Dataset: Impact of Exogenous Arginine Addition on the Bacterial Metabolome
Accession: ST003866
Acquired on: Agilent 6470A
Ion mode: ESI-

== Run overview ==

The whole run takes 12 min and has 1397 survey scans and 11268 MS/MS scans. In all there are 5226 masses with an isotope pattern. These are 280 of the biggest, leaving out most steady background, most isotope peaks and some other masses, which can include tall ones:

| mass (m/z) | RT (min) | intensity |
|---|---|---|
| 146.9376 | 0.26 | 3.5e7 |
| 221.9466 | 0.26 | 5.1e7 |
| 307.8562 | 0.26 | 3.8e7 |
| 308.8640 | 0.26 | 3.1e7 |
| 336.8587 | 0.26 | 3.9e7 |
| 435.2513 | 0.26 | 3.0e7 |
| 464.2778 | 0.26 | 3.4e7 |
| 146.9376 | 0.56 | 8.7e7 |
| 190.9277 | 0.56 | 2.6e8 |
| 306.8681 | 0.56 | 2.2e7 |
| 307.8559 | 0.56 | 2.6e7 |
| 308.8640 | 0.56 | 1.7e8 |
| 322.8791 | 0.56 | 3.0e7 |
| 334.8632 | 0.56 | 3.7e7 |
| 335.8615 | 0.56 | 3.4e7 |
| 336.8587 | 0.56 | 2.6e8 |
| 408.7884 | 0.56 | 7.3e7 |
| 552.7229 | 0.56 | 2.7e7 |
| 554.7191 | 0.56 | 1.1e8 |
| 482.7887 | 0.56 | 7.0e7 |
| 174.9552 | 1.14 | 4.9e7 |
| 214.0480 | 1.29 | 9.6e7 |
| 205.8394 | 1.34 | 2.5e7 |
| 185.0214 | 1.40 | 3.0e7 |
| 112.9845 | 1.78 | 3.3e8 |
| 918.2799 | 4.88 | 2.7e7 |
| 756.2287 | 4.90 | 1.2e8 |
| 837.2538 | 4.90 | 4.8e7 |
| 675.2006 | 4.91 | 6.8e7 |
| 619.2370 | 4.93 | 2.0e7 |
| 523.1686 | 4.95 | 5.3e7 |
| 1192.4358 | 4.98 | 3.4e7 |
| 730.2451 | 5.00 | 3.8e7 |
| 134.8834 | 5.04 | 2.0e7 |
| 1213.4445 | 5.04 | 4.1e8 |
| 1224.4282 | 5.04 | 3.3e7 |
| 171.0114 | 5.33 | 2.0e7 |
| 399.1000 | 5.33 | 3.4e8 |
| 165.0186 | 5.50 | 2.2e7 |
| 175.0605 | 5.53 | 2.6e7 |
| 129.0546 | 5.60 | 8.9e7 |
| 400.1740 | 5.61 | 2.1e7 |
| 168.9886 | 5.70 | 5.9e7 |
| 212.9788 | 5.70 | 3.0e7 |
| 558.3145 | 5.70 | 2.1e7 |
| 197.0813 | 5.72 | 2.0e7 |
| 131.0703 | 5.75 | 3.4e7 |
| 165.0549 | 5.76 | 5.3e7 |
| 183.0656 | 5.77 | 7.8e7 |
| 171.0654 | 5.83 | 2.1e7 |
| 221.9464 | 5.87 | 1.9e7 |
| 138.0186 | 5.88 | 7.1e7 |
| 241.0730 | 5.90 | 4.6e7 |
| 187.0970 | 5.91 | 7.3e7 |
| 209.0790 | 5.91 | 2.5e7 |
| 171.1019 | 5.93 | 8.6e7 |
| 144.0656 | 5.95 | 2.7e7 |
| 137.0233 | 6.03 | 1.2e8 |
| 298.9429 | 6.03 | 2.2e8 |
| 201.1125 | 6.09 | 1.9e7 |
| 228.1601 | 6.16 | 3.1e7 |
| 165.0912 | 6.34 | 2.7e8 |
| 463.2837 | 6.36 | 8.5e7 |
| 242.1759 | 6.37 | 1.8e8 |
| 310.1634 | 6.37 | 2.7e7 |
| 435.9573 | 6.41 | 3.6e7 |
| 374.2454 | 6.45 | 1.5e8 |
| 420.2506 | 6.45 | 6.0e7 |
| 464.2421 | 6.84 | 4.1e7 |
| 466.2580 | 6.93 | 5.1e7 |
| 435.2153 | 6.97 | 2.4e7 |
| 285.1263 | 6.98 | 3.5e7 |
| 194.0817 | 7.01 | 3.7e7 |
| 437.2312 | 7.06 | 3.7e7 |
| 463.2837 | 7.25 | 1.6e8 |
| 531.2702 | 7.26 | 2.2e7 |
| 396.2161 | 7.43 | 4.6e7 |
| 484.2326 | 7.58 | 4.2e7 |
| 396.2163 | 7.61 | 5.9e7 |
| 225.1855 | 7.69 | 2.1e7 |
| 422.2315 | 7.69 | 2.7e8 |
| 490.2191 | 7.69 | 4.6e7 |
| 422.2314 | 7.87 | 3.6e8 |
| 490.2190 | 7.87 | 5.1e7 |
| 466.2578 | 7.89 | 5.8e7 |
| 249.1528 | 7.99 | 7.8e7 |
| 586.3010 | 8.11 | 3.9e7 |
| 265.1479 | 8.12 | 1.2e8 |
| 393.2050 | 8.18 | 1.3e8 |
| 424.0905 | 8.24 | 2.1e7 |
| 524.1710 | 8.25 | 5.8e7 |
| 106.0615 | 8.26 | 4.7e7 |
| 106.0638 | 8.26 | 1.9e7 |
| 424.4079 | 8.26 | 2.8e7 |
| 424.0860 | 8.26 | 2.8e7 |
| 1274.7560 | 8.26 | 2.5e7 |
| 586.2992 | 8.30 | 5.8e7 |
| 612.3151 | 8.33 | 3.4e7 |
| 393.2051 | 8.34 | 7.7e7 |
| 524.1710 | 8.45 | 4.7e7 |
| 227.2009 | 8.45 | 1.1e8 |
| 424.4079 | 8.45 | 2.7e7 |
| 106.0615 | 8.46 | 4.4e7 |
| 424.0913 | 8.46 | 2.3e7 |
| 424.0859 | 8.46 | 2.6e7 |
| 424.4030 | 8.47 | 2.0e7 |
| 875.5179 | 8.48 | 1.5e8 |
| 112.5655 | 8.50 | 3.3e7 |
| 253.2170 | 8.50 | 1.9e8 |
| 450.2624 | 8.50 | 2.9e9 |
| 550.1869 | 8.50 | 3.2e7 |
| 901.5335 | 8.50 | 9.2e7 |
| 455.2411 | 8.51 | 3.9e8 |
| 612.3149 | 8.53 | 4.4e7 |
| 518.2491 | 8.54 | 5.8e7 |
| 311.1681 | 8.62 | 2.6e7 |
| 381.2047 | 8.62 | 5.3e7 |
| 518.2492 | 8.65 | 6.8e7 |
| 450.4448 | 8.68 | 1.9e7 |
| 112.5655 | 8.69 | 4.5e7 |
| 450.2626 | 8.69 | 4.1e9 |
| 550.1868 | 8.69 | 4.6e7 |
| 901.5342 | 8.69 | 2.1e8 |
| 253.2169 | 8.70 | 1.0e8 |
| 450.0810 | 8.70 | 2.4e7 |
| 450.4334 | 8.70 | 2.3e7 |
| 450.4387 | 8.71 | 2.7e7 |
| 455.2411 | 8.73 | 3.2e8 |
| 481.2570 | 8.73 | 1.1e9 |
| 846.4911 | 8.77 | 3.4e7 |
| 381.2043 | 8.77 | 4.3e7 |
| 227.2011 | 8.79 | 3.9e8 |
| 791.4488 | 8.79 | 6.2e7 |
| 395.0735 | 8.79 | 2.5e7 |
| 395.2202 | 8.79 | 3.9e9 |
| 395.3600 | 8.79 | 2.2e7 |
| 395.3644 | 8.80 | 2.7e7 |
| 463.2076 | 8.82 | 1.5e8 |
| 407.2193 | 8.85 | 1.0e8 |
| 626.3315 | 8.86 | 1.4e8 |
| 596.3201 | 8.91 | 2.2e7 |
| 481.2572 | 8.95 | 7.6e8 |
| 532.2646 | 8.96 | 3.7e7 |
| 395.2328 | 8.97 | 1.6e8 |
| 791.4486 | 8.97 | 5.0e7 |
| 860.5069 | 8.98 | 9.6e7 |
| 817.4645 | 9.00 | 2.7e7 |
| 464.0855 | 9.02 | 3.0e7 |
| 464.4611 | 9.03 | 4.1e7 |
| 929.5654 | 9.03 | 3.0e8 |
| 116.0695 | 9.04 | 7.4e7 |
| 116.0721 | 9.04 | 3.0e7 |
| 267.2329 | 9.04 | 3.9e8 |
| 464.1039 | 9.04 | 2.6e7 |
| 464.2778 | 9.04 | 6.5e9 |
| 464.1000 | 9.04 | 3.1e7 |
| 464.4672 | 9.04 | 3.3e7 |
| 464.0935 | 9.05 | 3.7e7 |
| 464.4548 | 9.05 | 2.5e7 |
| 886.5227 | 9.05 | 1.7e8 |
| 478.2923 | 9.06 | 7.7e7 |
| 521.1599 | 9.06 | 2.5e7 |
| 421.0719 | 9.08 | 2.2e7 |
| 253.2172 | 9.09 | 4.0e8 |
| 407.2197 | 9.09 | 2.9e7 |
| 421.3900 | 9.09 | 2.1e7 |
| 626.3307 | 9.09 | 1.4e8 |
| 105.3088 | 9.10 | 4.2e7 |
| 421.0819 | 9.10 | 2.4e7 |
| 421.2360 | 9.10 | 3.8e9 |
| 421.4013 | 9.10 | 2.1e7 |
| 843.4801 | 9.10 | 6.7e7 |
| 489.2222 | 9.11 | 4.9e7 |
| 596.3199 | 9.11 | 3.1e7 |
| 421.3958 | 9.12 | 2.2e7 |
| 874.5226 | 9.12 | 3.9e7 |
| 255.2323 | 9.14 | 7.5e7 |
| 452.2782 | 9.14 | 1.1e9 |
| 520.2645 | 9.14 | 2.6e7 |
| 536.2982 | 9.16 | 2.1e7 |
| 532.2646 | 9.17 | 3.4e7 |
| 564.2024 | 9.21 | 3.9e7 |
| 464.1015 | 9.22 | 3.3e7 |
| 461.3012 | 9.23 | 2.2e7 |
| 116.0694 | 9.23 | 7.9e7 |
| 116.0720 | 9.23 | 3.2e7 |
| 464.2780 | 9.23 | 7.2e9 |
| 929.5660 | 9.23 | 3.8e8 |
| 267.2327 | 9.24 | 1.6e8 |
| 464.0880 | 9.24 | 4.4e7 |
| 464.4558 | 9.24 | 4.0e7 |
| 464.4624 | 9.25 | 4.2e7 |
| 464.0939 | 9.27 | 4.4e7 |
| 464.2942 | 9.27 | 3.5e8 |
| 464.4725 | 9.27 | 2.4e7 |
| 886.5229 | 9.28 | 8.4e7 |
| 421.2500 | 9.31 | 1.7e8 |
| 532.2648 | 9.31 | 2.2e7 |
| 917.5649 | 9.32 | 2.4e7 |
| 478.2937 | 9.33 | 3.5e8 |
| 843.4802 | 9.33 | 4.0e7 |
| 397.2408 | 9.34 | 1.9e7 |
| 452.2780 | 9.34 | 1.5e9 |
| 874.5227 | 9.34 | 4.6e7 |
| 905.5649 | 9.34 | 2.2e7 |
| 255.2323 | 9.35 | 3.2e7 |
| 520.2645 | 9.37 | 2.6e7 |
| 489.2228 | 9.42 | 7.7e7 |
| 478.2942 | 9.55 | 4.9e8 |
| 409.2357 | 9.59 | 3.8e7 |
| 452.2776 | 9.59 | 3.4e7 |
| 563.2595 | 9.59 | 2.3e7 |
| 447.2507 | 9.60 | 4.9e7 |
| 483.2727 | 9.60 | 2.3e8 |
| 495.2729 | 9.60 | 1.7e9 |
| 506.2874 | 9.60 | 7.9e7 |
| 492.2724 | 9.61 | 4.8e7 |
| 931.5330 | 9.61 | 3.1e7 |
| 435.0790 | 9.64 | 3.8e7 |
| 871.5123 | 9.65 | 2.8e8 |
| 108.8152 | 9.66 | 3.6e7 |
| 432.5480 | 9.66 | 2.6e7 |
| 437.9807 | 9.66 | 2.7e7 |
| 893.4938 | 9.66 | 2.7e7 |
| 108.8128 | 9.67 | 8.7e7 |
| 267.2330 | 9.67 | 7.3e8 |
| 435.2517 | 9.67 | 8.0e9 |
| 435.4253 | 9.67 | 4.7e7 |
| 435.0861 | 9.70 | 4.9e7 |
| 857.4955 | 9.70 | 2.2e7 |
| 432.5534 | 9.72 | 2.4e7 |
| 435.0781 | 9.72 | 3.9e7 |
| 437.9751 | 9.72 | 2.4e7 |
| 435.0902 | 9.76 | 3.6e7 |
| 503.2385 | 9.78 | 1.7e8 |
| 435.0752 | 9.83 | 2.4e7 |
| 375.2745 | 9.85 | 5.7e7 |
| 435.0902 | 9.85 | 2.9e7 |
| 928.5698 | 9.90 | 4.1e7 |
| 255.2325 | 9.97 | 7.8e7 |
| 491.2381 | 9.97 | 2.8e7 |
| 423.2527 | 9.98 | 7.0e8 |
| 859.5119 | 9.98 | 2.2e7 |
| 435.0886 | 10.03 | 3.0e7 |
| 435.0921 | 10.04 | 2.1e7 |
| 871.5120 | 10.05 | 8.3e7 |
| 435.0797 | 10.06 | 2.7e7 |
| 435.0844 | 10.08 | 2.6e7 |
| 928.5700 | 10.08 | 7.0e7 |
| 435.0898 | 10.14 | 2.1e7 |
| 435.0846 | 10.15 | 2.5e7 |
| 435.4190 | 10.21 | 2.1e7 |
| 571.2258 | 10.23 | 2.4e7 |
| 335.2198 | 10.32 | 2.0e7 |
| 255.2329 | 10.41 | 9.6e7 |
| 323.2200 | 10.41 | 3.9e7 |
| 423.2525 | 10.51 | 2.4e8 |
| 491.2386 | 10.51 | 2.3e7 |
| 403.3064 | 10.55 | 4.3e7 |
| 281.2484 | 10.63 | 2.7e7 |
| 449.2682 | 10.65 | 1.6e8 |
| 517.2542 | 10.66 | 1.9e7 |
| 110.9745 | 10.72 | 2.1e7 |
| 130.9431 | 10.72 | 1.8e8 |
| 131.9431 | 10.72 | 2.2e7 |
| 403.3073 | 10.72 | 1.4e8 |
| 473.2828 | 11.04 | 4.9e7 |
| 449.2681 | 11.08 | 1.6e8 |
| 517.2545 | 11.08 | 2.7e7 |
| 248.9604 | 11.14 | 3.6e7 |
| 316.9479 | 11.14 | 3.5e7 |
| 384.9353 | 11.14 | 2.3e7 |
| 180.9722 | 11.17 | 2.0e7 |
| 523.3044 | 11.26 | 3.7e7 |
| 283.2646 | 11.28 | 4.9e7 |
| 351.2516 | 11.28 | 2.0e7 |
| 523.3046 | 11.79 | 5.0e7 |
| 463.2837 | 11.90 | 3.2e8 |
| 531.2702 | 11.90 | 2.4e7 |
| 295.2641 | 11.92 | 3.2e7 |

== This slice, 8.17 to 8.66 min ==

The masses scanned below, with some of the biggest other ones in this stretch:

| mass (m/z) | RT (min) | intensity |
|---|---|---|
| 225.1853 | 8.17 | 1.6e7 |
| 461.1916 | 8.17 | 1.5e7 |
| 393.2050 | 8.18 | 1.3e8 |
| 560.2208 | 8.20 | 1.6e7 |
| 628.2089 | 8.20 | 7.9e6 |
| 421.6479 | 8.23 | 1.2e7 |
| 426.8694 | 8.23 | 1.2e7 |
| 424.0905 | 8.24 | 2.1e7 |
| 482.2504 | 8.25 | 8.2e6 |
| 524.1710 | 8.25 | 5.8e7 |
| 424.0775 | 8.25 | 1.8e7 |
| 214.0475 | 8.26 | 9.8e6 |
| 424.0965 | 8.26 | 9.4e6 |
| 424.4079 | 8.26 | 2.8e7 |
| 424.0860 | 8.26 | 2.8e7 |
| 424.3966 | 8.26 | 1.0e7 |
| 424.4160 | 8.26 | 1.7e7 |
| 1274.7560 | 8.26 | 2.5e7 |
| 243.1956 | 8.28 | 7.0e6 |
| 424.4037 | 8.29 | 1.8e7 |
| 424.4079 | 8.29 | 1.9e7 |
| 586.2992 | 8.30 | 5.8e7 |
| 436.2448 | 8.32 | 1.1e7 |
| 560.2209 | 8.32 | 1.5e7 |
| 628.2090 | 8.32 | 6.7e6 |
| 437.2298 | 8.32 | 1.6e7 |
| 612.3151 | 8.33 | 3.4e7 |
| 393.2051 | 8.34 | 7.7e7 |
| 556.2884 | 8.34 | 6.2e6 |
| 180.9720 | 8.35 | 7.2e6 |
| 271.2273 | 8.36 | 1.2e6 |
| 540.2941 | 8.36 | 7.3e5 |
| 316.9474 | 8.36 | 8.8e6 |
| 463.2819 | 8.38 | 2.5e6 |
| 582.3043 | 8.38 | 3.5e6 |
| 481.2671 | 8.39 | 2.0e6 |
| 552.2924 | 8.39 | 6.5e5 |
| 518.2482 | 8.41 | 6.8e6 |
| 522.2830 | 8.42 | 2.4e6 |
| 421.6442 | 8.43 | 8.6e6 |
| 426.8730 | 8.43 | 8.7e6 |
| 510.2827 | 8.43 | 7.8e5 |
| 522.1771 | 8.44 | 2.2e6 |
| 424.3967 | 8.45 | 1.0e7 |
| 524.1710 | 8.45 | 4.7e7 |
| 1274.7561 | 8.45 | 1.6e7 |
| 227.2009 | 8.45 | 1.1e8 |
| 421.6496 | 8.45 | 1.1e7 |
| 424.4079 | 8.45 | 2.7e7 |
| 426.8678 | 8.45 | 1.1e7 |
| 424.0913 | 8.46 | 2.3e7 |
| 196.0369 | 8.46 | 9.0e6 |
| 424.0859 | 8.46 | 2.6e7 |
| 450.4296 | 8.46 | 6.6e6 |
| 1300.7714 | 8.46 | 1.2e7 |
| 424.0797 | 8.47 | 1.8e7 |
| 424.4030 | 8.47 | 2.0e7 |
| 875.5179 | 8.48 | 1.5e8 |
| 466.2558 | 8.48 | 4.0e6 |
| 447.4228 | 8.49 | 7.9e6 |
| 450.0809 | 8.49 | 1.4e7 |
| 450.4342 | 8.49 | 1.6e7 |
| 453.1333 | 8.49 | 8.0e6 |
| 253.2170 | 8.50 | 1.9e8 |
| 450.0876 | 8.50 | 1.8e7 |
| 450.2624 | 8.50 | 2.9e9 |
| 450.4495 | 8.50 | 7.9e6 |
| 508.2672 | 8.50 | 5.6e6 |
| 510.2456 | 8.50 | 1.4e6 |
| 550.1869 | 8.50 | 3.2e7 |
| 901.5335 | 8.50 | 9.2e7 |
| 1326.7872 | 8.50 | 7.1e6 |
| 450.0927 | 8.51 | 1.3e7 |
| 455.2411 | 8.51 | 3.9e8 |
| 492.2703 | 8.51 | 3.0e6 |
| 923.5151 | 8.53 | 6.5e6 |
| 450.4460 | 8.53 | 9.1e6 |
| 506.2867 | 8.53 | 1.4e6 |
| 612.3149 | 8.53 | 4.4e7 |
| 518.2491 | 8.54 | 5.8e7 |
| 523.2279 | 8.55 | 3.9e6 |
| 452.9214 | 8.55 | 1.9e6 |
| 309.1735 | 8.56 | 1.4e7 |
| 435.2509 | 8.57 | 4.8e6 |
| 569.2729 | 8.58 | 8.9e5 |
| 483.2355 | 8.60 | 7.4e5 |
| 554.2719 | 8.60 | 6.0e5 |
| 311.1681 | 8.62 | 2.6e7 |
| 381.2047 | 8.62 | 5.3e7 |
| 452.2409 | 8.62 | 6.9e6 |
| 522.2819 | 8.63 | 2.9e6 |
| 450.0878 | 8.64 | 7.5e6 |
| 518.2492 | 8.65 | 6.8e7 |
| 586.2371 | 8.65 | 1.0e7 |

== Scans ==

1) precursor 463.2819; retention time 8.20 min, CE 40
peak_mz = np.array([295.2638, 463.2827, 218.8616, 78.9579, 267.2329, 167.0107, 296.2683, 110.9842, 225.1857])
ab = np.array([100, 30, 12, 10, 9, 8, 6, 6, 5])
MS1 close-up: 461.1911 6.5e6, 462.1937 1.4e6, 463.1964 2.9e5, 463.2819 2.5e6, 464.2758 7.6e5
C23H44O7P-; most likely C23H45O7P as [M-H]-. No structure assigned.
Assigned peaks: m/z 78.9579 O3P-; m/z 110.9842 CH4O4P-; m/z 167.0107 C4H8O5P-; m/z 225.1857 C14H25O2-; m/z 267.2329 C17H31O2-; m/z 295.2638 C19H35O2-; m/z 463.2827 precursor

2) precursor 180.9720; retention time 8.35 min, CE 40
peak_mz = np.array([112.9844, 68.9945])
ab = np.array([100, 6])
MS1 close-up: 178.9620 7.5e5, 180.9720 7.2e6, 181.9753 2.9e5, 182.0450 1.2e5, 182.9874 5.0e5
Likely inorganic or metal-containing ion.

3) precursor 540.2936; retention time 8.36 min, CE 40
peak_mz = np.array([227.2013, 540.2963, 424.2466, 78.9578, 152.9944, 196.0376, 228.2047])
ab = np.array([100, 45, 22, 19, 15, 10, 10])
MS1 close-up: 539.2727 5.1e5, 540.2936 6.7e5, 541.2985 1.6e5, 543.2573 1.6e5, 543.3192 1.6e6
Ion formula probably C24H47NO10P-.
Assigned peaks: m/z 78.9578 O3P-; m/z 152.9944 C3H6O5P-; m/z 196.0376 C5H11NO5P-; m/z 227.2013 C14H27O2-; m/z 424.2466 C19H39NO7P-; m/z 540.2963 precursor

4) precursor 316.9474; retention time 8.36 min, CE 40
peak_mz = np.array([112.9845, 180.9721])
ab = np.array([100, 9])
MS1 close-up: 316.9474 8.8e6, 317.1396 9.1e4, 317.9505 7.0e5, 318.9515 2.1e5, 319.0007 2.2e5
Ion formula probably C13H2O8P-. Possibly formed in the source. Some main peaks are unassigned, so the spectrum may be mixed.

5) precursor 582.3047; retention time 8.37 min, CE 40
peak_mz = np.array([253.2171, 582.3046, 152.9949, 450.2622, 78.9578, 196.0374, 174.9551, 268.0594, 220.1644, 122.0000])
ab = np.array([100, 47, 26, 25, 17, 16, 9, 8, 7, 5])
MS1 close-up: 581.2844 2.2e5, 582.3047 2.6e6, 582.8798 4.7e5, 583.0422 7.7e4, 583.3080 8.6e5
Ion formula probably C26H49NO11P-.
Assigned peaks: m/z 78.9578 O3P-; m/z 122.0000 C2H5NO3P-; m/z 152.9949 C3H6O5P-; m/z 196.0374 C5H11NO5P-; m/z 253.2171 C16H29O2-; m/z 450.2622 C21H41NO7P-; m/z 582.3046 precursor

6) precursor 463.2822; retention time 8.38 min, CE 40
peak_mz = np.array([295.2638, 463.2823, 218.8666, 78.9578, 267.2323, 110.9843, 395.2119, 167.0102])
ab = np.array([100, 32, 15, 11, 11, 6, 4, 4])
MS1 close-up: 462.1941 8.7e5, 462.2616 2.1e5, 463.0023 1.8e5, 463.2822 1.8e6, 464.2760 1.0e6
C23H44O7P-; most likely C23H45O7P as [M-H]-. No structure assigned. Likely class: Glycerophospholipids.
Assigned peaks: m/z 78.9578 O3P-; m/z 110.9843 CH4O4P-; m/z 167.0102 C4H8O5P-; m/z 267.2323 C17H31O2-; m/z 295.2638 C19H35O2-; m/z 463.2823 precursor

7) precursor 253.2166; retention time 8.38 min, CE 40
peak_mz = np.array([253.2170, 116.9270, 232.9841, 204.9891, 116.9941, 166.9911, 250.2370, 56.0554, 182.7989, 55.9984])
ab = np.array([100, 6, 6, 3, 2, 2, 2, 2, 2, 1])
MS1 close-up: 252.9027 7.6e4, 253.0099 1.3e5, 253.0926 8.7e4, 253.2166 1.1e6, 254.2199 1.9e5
Ion formula probably C16H29O2-. Possibly formed in the source.

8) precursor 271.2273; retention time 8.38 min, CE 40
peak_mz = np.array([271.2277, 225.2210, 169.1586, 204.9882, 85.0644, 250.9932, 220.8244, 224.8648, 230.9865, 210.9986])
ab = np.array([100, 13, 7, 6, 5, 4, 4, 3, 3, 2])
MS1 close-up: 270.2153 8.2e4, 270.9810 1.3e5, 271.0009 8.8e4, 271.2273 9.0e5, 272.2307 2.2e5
The ion is C16H31O3-. Likely class: Fatty Acyls.
Assigned peaks: m/z 85.0644 C5H9O-; m/z 169.1586 C11H21O-; m/z 225.2210 C15H29O- (loss of CH2O2); m/z 271.2277 precursor

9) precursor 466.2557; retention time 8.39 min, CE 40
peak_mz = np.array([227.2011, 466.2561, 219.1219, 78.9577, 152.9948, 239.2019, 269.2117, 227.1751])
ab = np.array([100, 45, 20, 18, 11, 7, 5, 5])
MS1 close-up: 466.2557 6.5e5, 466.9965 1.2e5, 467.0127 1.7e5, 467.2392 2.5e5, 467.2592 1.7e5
C21H41NO8P-; most likely C21H42NO8P as [M-H]-. No structure assigned. Likely class: Glycerophospholipids.
Assigned peaks: m/z 78.9577 O3P-; m/z 152.9948 C3H6O5P-; m/z 219.1219 C10H19O5-; m/z 227.2011 C14H27O2-; m/z 239.2019 C15H27O2-; m/z 269.2117 C16H29O3-; m/z 466.2561 precursor

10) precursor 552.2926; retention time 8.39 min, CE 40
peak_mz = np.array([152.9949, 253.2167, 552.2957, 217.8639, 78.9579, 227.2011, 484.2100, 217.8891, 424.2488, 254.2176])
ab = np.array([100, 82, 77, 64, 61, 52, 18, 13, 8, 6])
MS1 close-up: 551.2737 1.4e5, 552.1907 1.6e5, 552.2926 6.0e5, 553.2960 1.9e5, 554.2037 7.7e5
Probably PS 19:0, C25H48NO10P, as [M-H]-.
Assigned peaks: m/z 78.9579 O3P-; m/z 152.9949 C3H6O5P-; m/z 227.2011 C14H27O2-; m/z 253.2167 C16H29O2-; m/z 552.2957 precursor

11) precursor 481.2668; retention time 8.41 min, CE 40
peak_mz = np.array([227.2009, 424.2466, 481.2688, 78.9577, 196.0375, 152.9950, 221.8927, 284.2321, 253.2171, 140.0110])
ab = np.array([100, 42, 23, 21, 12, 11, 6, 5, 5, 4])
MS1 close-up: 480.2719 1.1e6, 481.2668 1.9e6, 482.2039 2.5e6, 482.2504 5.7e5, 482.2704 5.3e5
C21H42N2O8P-; most likely C21H43N2O8P as [M-H]-. No structure assigned.
Structure candidates for C21H43N2O8P [M-H]-, most likely first: CCCCCCCCCCCCCC(=O)OCC(COP(=O)(O)OCCN)OC(=O)NC (in silico), p=0.13; CCCCCCCCCCCCCC(=O)OCC(COP(=O)(O)OCCN)OC(=O)CN (in silico), p=0.07; not listed, p=0.80
Assigned peaks: m/z 78.9577 O3P-; m/z 140.0110 C2H7NO4P-; m/z 152.9950 C3H6O5P-; m/z 196.0375 C5H11NO5P-; m/z 227.2009 C14H27O2-; m/z 253.2171 C16H29O2-; m/z 424.2466 C19H39NO7P- (loss of C2H3NO); m/z 481.2688 precursor

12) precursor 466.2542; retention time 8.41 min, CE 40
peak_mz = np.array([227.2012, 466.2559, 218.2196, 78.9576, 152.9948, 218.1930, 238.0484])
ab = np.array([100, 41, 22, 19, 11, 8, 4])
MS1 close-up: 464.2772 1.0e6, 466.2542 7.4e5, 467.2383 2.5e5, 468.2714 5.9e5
C21H41NO8P-; most likely C21H42NO8P as [M-H]-. No structure assigned.
Assigned peaks: m/z 78.9576 O3P-; m/z 152.9948 C3H6O5P-; m/z 227.2012 C14H27O2-; m/z 466.2559 precursor

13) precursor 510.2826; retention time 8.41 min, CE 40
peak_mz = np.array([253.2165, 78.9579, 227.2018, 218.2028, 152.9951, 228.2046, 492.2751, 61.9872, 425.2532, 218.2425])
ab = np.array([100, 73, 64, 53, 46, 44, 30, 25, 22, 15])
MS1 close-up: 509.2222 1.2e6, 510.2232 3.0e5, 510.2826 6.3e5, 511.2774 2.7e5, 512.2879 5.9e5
Ion formula probably C23H45NO9P-.
Assigned peaks: m/z 78.9579 O3P-; m/z 152.9951 C3H6O5P-; m/z 227.2018 C14H27O2-; m/z 253.2165 C16H29O2-

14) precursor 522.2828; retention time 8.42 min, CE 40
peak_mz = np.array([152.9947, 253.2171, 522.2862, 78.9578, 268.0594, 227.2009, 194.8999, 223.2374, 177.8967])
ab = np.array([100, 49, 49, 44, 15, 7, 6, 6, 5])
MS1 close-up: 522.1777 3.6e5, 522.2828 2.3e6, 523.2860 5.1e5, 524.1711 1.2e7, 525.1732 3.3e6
[M-H]- of LPS 18:1, C24H46NO9P.
Assigned peaks: m/z 78.9578 O3P-; m/z 152.9947 C3H6O5P-; m/z 227.2009 C14H27O2-; m/z 253.2171 C16H29O2-; m/z 522.2862 precursor

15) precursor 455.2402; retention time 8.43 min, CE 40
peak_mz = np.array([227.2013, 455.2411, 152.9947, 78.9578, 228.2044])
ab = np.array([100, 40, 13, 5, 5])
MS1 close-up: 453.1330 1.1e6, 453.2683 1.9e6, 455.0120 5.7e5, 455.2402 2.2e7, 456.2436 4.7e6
lysophosphatidylglycerol; LPG 14:0; C20H41O9P; [M-H]-.
Assigned peaks: m/z 78.9578 O3P-; m/z 152.9947 C3H6O5P-; m/z 227.2013 C14H27O2-; m/z 455.2411 precursor

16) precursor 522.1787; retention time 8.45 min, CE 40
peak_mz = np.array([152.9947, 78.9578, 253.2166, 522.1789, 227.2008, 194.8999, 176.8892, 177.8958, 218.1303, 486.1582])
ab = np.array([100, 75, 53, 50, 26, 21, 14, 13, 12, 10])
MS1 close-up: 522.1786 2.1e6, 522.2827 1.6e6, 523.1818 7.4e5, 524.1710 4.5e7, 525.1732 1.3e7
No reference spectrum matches. Tentative formulas, best first: C28H29ClN3O5-, score 0.10. Precursor loses 2 H2O to 486.1582.

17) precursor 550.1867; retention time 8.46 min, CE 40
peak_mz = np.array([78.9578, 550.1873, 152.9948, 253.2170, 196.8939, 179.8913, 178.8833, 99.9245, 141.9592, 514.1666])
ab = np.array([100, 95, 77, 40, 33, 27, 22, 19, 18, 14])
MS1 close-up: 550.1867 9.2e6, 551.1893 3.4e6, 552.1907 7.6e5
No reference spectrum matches. No confident formula. Precursor loses 2 H2O to 514.1666.

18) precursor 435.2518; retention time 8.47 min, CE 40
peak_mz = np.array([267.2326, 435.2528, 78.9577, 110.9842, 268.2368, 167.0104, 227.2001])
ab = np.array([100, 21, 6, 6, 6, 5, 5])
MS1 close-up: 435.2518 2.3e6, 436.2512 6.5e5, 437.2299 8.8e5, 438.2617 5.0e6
[M-H]- of LPA 18:1, C21H41O7P.
Assigned peaks: m/z 78.9577 O3P-; m/z 110.9842 CH4O4P-; m/z 167.0104 C4H8O5P-; m/z 227.2001 C14H27O2-; m/z 267.2326 C17H31O2-; m/z 435.2528 precursor

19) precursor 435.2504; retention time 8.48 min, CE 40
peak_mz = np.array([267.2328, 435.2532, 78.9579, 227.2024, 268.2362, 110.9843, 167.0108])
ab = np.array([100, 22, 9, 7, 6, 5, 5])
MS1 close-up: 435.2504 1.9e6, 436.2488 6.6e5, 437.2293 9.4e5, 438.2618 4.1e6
[M-H]- of LPA 18:1, C21H41O7P.
Assigned peaks: m/z 78.9579 O3P-; m/z 110.9843 CH4O4P-; m/z 167.0108 C4H8O5P-; m/z 267.2328 C17H31O2-; m/z 435.2532 precursor

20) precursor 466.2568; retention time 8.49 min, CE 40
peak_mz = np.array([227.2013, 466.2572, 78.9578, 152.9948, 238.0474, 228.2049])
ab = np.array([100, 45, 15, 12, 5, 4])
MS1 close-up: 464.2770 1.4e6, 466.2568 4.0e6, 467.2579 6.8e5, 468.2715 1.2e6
C21H41NO8P-; most likely C21H42NO8P as [M-H]-. No structure assigned.
Assigned peaks: m/z 78.9578 O3P-; m/z 152.9948 C3H6O5P-; m/z 227.2013 C14H27O2-; m/z 238.0474 C7H13NO6P-; m/z 466.2572 precursor

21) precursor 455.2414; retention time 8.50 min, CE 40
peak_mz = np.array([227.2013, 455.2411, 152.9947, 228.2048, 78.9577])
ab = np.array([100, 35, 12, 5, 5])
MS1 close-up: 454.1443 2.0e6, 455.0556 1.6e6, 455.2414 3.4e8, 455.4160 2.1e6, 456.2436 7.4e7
[M-H]- of LPG 14:0, C20H41O9P (rule-based lipid annotation).
Assigned peaks: m/z 78.9577 O3P-; m/z 152.9947 C3H6O5P-; m/z 227.2013 C14H27O2-; m/z 455.2411 precursor

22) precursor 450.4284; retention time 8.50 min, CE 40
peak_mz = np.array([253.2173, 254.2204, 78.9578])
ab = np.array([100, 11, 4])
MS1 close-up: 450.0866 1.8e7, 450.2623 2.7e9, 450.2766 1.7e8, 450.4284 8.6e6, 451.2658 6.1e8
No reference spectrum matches. Tentative formulas, best first: C29H56NO2-, score 0.55. The first would be C29H57NO2 as [M-H]-. The spectrum may be mixed.

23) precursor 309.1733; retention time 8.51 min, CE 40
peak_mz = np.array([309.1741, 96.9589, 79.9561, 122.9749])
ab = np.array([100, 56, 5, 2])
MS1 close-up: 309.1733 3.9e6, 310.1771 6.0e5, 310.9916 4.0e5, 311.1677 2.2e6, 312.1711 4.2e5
Likely C12-ae1s (tentative), CCCCCCCCCCCCOCCOS(=O)(=O)O or a close isomer (C14H30O5S, [M-H]-).
Assigned peaks: m/z 96.9589 HO4S-; m/z 122.9749 C2H3O4S-; m/z 309.1741 precursor

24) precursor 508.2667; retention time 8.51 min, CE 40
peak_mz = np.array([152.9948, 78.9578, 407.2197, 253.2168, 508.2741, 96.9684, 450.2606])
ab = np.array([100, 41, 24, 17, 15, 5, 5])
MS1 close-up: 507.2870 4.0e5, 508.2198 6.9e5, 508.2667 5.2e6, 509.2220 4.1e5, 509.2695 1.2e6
The ion is C23H43NO9P-. Likely class: Glycerophospholipids.
Assigned peaks: m/z 78.9578 O3P-; m/z 96.9684 H2O4P-; m/z 152.9948 C3H6O5P-; m/z 253.2168 C16H29O2-; m/z 407.2197 C19H36O7P-; m/z 450.2606 C21H41NO7P- (loss of C2H2O2)

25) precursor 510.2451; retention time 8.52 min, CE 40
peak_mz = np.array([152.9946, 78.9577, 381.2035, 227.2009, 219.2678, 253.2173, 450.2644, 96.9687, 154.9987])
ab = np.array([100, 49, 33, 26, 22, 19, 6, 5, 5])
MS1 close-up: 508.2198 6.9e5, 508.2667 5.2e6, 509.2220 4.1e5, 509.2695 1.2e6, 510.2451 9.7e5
Tentatively CCCCCCCCCCCCCC(=O)OCC(O)COP(=O)(O)OCC(NC(C)=O)C(=O)O or a related isomer (C22H42NO10P, [M-H]-).
Assigned peaks: m/z 78.9577 O3P-; m/z 96.9687 H2O4P-; m/z 152.9946 C3H6O5P-; m/z 227.2009 C14H27O2-; m/z 253.2173 C16H29O2-; m/z 381.2035 C17H34O7P-

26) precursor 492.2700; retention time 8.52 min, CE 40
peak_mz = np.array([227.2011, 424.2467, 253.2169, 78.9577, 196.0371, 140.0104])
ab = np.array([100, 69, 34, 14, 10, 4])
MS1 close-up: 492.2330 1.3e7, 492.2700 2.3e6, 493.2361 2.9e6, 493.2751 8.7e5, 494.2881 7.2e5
Probably PE 18:1, C23H44NO8P, as [M-H]-. This scan alone may not settle the call. The spectrum may be mixed.
Assigned peaks: m/z 78.9577 O3P-; m/z 140.0104 C2H7NO4P-; m/z 196.0371 C5H11NO5P-; m/z 227.2011 C14H27O2-; m/z 253.2169 C16H29O2-; m/z 424.2467 C19H39NO7P- (loss of C4H4O)

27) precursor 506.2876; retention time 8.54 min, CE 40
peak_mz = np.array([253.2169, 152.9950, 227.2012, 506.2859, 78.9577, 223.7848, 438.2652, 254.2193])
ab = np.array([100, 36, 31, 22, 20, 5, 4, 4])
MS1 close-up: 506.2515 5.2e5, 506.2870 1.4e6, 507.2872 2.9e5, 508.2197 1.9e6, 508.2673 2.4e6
Ion formula probably C24H45NO8P-.
Assigned peaks: m/z 78.9577 O3P-; m/z 152.9950 C3H6O5P-; m/z 227.2012 C14H27O2-; m/z 253.2169 C16H29O2-; m/z 506.2859 precursor

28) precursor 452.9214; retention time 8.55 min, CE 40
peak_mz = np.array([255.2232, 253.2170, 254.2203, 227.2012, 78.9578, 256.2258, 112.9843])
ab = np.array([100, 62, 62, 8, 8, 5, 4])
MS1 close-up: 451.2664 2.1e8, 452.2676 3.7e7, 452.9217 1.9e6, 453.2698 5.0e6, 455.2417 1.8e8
Likely inorganic or metal-containing ion. This scan alone may not settle the call. The spectrum may be mixed.

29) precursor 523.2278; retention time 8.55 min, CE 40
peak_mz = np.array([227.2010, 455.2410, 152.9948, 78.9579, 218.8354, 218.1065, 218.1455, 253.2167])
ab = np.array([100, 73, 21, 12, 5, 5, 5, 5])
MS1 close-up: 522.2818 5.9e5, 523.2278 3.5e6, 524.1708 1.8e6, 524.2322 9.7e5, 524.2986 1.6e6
Tentatively the lipid LPG 14:0 (C20H41O9P, [M-H+HCOONa]-). Another ion of the same compound would help confirm this.
Assigned peaks: m/z 78.9579 O3P-; m/z 227.2010 C14H27O2-; m/z 253.2167 C16H29O2-; m/z 455.2410 C20H40O9P- (loss of CHNaO2)

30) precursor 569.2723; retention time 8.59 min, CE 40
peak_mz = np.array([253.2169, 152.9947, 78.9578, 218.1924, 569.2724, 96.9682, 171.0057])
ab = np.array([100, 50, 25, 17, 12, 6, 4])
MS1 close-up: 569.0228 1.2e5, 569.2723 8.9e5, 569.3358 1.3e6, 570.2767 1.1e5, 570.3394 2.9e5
C25H46O12P-; most likely C25H47O12P as [M-H]-. No structure assigned.
Assigned peaks: m/z 78.9578 O3P-; m/z 96.9682 H2O4P-; m/z 152.9947 C3H6O5P-; m/z 171.0057 C3H8O6P-; m/z 253.2169 C16H29O2-; m/z 569.2724 precursor

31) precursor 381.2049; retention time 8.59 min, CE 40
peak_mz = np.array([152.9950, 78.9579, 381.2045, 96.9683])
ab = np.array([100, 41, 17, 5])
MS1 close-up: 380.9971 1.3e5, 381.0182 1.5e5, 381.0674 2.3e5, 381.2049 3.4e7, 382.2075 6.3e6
The ion is C17H34O7P-.
Assigned peaks: m/z 78.9579 O3P-; m/z 96.9683 H2O4P-; m/z 152.9950 C3H6O5P-; m/z 381.2045 precursor

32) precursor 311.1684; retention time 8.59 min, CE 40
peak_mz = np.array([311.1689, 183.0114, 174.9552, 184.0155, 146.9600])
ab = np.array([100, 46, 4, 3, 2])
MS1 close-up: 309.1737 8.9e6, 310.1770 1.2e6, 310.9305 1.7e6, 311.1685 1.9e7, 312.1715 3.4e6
C17H27O3S-; most likely C17H28O3S as [M-H]-. No structure assigned.
Structure candidates for C17H28O3S [M-H]-, most likely first: 4-undecan-3-ylbenzenesulfonic acid, CCCCCCCCC(CC)c1ccc(S(=O)(=O)O)cc1, p=0.13; 4-undecan-6-ylbenzenesulfonic acid, CCCCCC(CCCCC)c1ccc(S(=O)(=O)O)cc1, p=0.11; C11-LAS, CCCCCCC(CCCC)c1ccc(S(=O)(=O)O)cc1, p=0.07; 4-undecan-2-ylbenzenesulfonic acid, CCCCCCCCCC(C)c1ccc(S(=O)(=O)O)cc1, p=0.07; not listed, p=0.62
Assigned peaks: m/z 183.0114 C8H7O3S-; m/z 311.1689 precursor

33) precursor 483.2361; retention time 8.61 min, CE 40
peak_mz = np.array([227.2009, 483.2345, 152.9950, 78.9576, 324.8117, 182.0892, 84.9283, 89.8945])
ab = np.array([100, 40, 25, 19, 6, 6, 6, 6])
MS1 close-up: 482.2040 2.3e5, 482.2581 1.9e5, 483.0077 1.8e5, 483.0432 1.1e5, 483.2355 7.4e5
The ion is C21H40O10P-.
Assigned peaks: m/z 78.9576 O3P-; m/z 152.9950 C3H6O5P-; m/z 227.2009 C14H27O2-; m/z 483.2345 precursor

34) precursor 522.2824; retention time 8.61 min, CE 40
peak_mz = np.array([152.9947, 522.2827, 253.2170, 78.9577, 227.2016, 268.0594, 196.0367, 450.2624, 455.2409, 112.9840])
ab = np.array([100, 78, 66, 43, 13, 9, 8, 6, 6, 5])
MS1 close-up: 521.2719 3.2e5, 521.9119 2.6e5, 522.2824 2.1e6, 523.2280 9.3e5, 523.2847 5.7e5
[M-H]- of LPS 18:1, C24H46NO9P.
Assigned peaks: m/z 78.9577 O3P-; m/z 152.9947 C3H6O5P-; m/z 196.0367 C5H11NO5P-; m/z 227.2016 C14H27O2-; m/z 253.2170 C16H29O2-; m/z 450.2624 C21H41NO7P- (loss of C3H4O2); m/z 455.2409 C20H40O9P- (loss of C4H5N); m/z 522.2827 precursor

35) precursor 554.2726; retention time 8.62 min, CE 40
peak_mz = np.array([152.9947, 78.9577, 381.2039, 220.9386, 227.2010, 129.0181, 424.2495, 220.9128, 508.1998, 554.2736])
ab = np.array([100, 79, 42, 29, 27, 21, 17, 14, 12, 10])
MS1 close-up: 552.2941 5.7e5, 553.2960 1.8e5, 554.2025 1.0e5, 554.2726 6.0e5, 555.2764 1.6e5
The ion is C24H45NO11P-.
Assigned peaks: m/z 78.9577 O3P-; m/z 129.0181 C5H5O4-; m/z 152.9947 C3H6O5P-; m/z 227.2010 C14H27O2-; m/z 381.2039 C17H34O7P-; m/z 554.2736 precursor

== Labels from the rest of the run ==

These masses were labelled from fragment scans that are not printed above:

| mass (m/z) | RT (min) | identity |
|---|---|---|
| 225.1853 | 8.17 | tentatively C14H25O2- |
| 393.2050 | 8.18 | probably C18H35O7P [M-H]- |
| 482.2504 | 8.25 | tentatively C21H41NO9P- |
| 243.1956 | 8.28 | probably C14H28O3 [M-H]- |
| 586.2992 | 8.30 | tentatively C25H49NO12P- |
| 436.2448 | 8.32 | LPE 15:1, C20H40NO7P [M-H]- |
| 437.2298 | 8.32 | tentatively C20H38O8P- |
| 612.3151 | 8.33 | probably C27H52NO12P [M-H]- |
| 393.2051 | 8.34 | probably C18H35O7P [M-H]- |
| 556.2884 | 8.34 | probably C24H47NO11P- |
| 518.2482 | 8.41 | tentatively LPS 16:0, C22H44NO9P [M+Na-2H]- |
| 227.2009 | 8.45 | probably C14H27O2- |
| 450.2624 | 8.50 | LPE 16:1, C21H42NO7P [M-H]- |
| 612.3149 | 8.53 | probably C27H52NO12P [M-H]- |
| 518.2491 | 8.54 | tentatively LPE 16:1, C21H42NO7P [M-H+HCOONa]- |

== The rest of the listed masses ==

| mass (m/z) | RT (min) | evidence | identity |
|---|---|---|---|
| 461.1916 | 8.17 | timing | probably [M-H+HCOONa]- of the molecule that gives 393.2050 (C18H35O7P) |
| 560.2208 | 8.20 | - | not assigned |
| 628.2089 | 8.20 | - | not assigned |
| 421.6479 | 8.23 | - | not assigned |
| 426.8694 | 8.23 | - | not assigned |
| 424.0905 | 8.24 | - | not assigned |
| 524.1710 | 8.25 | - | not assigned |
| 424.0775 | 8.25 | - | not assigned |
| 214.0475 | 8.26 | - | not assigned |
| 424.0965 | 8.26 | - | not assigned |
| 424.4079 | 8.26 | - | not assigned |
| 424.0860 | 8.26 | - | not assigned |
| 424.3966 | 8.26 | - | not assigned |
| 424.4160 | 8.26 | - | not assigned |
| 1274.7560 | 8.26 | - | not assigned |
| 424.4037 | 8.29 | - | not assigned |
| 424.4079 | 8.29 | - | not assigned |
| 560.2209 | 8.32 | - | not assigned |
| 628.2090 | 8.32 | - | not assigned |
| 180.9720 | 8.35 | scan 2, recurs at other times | probably an inorganic or metal-containing ion (perhaps background, or a peak's tail) |
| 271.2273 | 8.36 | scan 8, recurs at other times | C16H31O3- (perhaps background, or a peak's tail) |
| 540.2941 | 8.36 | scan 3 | tentatively C24H47NO10P- |
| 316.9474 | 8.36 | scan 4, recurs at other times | tentatively C13H2O8P- (the spectrum may be mixed) (perhaps background, or a peak's tail) |
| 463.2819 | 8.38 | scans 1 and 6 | probably C23H45O7P [M-H]- |
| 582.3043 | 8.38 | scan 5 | tentatively C26H49NO11P- |
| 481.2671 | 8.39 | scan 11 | probably C21H43N2O8P [M-H]- |
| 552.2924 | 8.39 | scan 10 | likely PS 19:0, C25H48NO10P [M-H]- |
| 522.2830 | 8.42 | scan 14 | LPS 18:1, C24H46NO9P [M-H]- |
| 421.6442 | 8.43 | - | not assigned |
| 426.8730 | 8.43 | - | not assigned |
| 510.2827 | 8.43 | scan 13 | tentatively C23H45NO9P- |
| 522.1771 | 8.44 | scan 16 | not assigned |
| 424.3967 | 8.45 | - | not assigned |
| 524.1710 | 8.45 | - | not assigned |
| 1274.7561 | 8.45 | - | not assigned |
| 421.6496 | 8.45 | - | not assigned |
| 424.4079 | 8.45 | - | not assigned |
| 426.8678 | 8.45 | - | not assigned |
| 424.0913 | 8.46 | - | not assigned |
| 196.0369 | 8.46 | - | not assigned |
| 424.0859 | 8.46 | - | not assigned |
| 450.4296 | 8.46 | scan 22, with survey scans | probably an isotope peak of 450.0927 |
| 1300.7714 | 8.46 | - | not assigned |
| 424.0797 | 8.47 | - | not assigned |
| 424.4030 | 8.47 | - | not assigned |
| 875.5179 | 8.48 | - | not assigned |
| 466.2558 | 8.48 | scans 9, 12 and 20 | probably C21H42NO8P [M-H]- |
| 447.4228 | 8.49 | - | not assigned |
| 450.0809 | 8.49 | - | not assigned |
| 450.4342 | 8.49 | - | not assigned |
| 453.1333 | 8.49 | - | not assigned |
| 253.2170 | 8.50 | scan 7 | tentatively C16H29O2- |
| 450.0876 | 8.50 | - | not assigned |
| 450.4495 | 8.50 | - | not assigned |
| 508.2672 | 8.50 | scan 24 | C23H43NO9P- |
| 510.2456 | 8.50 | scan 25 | tentatively CCCCCCCCCCCCCC(=O)OCC(O)COP(=O)(O)OCC(NC(C)=O)C(=O)O or an isomer, C22H42NO10P [M-H]- |
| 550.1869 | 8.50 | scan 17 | not assigned |
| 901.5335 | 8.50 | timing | probably [2M-H]- of the molecule that gives 450.2624 (LPE 16:1) |
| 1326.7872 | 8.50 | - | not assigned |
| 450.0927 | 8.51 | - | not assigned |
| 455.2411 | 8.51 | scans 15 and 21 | LPG 14:0, C20H41O9P [M-H]- |
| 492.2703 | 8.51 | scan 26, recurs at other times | likely PE 18:1, C23H44NO8P [M-H]- (the spectrum may be mixed) (perhaps background, or a peak's tail) |
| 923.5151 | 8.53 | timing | probably [2M+Na-2H]- of the molecule that gives 450.2624 (LPE 16:1) |
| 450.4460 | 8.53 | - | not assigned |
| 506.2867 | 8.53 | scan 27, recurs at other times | tentatively C24H45NO8P- (perhaps background, or a peak's tail) |
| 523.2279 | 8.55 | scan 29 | tentatively LPG 14:0, C20H41O9P [M-H+HCOONa]- |
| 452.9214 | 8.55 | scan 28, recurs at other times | probably an inorganic or metal-containing ion (perhaps background, or a peak's tail) |
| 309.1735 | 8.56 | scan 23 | likely C12-ae1s (tentative) or an isomer, C14H30O5S [M-H]-, usually a lab contaminant |
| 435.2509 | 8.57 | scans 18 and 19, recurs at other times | LPA 18:1, C21H41O7P [M-H]- (perhaps background, or a peak's tail) |
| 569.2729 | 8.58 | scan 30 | probably C25H47O12P [M-H]- |
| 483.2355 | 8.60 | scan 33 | C21H40O10P- |
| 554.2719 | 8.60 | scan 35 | C24H45NO11P- |
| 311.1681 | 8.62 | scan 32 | probably C17H28O3S [M-H]- |
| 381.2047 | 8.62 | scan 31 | C17H34O7P- |
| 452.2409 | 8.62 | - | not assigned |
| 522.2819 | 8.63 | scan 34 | LPS 18:1, C24H46NO9P [M-H]- |
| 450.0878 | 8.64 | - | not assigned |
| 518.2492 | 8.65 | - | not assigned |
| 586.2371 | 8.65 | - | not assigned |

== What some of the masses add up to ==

- At 8.18 min, 2 masses probably come from one molecule, C18H35O7P: 393.2050 [M-H]- and 461.1916 [M-H+HCOONa]-.
- At 8.50 min, 3 masses probably come from one molecule, LPE 16:1 (C21H42NO7P): 450.2624 [M-H]-, 901.5335 [2M-H]- and 923.5151 [2M+Na-2H]-.